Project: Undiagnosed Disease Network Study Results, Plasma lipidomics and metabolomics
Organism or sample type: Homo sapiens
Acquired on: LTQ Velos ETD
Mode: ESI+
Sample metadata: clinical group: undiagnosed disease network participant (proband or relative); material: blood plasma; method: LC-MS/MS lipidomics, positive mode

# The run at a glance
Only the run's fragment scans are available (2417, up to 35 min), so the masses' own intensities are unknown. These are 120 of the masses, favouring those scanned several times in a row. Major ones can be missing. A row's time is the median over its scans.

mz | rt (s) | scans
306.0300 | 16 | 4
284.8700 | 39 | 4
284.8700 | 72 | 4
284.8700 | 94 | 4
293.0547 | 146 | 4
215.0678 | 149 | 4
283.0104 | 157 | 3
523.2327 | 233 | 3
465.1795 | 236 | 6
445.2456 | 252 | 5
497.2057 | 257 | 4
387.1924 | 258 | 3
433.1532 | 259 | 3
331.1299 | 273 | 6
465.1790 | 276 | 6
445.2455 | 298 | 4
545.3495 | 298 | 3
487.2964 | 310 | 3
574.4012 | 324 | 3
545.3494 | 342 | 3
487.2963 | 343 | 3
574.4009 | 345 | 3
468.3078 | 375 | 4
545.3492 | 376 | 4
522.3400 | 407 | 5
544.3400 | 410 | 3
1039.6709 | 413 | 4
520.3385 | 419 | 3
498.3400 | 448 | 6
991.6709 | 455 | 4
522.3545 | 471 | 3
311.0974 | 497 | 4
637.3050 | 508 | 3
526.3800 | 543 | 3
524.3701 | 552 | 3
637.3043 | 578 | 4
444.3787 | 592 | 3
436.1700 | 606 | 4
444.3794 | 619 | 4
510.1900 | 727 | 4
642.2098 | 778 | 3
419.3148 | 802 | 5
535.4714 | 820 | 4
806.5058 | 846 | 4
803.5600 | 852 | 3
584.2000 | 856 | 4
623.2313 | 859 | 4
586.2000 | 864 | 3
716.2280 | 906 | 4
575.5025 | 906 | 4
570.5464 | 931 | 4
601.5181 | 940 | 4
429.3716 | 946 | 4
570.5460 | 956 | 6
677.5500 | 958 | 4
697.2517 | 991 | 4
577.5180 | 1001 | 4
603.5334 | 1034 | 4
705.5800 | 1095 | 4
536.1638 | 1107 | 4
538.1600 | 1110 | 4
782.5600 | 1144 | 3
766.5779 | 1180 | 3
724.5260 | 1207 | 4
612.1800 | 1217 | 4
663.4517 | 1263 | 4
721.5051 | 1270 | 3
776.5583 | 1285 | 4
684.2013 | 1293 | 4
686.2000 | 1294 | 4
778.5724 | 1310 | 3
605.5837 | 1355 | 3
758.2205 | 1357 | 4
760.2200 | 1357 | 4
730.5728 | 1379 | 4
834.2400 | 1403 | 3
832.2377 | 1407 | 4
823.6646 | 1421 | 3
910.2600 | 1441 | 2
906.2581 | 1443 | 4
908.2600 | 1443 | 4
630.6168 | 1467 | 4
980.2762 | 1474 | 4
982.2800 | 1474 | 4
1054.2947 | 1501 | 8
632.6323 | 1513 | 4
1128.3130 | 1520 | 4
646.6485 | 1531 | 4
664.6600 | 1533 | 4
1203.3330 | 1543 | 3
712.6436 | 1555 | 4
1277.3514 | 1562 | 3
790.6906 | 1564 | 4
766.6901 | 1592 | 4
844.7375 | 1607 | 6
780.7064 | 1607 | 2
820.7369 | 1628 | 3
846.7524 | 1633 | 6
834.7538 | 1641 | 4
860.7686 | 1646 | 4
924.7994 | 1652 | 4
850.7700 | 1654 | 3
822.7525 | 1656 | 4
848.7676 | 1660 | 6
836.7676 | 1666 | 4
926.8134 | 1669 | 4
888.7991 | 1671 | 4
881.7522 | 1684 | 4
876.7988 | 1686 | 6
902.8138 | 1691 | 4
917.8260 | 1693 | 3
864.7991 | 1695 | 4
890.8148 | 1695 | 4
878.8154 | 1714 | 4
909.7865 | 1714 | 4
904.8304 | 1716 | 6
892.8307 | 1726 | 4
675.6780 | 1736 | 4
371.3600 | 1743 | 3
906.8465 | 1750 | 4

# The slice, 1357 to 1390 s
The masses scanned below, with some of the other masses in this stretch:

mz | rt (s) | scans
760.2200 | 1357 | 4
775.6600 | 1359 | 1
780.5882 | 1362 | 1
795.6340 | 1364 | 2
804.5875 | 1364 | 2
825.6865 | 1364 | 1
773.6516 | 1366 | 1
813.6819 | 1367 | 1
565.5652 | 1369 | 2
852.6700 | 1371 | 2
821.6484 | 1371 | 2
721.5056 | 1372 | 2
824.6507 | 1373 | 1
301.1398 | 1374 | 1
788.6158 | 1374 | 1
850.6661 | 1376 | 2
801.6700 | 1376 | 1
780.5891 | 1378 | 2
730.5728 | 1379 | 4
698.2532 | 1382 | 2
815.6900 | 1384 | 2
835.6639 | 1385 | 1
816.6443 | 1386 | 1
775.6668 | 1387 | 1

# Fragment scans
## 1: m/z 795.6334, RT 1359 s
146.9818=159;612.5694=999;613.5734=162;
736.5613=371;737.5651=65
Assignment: Likely formula C44H89N2O6P ([M+Na]+, ion C44H89N2NaO6P+). Class: Sphingolipids.
Assigned peaks: m/z 146.9818 C2H5NaO4P+; m/z 736.5613 C41H80NNaO6P+ (C3H9N lost)

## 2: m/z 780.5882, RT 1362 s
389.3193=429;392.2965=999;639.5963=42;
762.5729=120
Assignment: Tentative composition C45H83NO7P+.

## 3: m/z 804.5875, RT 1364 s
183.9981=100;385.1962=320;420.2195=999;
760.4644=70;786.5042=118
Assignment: Composition C47H83NO7P+; not identified further. Class: Glycerophospholipids. This scan alone may not settle the call.

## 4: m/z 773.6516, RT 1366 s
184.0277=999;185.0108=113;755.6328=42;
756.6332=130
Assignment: Appears at about the same time as scan 1, and the two masses fit one molecule, C44H89N2O6P, as [M+Na]+ there and [M+H]+ here. Likely the lipid SM 39:1;O2 (C44H89N2O6P, [M+H]+). This scan alone may not settle the call.
Assigned peaks: m/z 184.0277 C8H9O3P+•; m/z 185.0108 C6H6N2O3P+

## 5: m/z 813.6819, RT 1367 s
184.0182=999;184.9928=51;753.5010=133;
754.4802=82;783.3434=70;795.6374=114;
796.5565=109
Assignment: Tentative composition C47H94N2O6P+. This scan alone may not settle the call.

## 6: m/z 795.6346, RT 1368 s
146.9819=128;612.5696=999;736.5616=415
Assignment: Appears at about the same time as scan 4, and the two masses fit one molecule, C44H89N2O6P, as [M+H]+ there and [M+Na]+ here. So this ion is probably C44H89N2NaO6P+.
Assigned peaks: m/z 146.9819 C2H5NaO4P+; m/z 736.5616 C41H80NNaO6P+ (C3H9N lost)

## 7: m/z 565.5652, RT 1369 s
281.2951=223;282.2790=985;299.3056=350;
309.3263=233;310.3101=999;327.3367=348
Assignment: Likely N-[2-(hexadecanoylamino)ethyl]octadecanamide, CCCCCCCCCCCCCCCCCC(=O)NCCNC(=O)CCCCCCCCCCCCCCC or a close isomer (C36H72N2O2, [M+H]+). Class: Fatty Acyls.
Assigned peaks: m/z 281.2951 C18H37N2+; m/z 282.2790 C18H36NO+; m/z 299.3056 C18H39N2O+; m/z 309.3263 C20H41N2+; m/z 310.3101 C20H40NO+; m/z 327.3367 C20H43N2O+

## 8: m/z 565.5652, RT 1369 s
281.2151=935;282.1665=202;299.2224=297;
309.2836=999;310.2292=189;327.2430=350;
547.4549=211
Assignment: Composition C36H73N2O2+; not identified further. This scan alone may not settle the call. Some main peaks are unassigned, so the spectrum may be mixed.

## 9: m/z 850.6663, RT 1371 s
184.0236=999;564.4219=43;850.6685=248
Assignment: Tentative composition C50H93NO7P+. This scan alone may not settle the call.

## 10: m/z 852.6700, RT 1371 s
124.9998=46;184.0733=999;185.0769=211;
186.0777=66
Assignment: A weak lead: PC O-42:5, C50H92NO7P, [M+H]+. The selected precursor is its M+2 isotope peak.

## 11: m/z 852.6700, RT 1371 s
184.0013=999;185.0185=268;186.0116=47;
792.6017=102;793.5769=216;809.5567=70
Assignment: Tentative composition C50H93NO7P+. The selected precursor is its M+2 isotope peak.

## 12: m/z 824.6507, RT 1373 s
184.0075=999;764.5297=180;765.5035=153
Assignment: Composition C48H91NO7P+; not identified further. Class: Glycerophospholipids. This scan alone may not settle the call.

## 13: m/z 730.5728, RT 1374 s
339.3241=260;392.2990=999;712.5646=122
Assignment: Composition C41H81NO7P+; not identified further.

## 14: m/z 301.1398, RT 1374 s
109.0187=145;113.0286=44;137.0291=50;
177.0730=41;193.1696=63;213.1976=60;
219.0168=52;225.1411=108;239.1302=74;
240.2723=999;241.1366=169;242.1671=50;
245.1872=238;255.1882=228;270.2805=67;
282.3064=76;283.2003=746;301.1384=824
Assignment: Composition C16H22NaO4+; not identified further. Another ion of the same compound would help confirm this.

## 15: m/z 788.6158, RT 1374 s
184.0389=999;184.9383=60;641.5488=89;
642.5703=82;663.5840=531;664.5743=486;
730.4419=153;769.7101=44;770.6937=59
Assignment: Tentative composition C44H87NO8P+. This scan alone may not settle the call.
Assigned peaks: m/z 184.0389 C11H6NO2+; m/z 641.5488 C42H73O4+; m/z 663.5840 C42H80O3P+

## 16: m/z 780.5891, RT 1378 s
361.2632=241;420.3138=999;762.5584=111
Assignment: Tentative composition C45H83NO7P+. This scan alone may not settle the call.
Assigned peaks: m/z 762.5584 C45H79O7P+•

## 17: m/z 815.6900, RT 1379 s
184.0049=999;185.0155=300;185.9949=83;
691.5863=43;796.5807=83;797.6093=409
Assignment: Tentative composition C47H94N2O6P+. The selected precursor is its M+2 isotope peak.

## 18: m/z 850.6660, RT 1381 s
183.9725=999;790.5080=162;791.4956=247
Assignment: Tentative composition C50H93NO7P+. This scan alone may not settle the call. Some main peaks are unassigned, so the spectrum may be mixed.

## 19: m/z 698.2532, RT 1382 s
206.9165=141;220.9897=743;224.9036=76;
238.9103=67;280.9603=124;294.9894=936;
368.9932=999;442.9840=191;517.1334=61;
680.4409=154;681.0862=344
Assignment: Reads as siloxane background ion. This scan alone may not settle the call.

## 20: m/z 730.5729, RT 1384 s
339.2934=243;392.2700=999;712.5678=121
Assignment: Tentative composition C41H81NO7P+. Class: Glycerophospholipids.

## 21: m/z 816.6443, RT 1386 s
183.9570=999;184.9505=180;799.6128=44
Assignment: Tentative composition C46H91NO8P+. This scan alone may not settle the call.

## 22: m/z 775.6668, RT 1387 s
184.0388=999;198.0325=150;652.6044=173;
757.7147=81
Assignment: Tentative composition C44H92N2O6P+.

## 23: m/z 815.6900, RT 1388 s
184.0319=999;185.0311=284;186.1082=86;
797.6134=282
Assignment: A weak lead: SM 42:2;O2, C47H93N2O6P, [M+H]+. The selected precursor is its M+2 isotope peak.

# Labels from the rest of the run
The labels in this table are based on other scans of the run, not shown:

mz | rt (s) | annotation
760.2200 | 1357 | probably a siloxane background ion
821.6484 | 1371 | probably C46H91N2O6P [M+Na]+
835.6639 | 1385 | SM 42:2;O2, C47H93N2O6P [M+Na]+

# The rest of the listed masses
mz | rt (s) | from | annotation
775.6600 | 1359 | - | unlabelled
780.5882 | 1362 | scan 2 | tentatively C45H83NO7P+
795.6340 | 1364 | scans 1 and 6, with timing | probably [M+Na]+ of the molecule that gives 773.6516 (likely SM 39:1;O2)
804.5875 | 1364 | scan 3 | probably C47H83NO7P+
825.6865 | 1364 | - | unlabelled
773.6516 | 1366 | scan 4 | likely SM 39:1;O2, C44H89N2O6P [M+H]+
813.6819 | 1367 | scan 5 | tentatively C47H94N2O6P+
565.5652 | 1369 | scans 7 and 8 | likely N-[2-(hexadecanoylamino)ethyl]octadecanamide or an isomer, C36H72N2O2 [M+H]+, usually a lab contaminant
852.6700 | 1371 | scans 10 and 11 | perhaps an isotope peak of C50H93NO7P+
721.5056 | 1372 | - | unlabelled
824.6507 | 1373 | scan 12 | probably C48H91NO7P+
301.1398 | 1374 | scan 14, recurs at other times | probably C16H22NaO4+ (perhaps background, or a peak's tail)
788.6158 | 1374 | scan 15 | tentatively C44H87NO8P+
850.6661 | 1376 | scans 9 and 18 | tentatively C50H93NO7P+
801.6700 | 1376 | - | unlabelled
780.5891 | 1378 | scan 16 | tentatively C45H83NO7P+
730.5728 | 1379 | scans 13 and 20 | probably C41H81NO7P+
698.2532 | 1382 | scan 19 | probably a siloxane background ion
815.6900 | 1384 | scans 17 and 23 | perhaps an isotope peak of C47H94N2O6P+
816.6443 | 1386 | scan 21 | tentatively C46H91NO8P+
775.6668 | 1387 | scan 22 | tentatively C44H92N2O6P+

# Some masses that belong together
- At 1366 s, 2 masses probably come from one molecule, likely SM 39:1;O2 (C44H89N2O6P): 773.6516 [M+H]+ and 795.6340 [M+Na]+.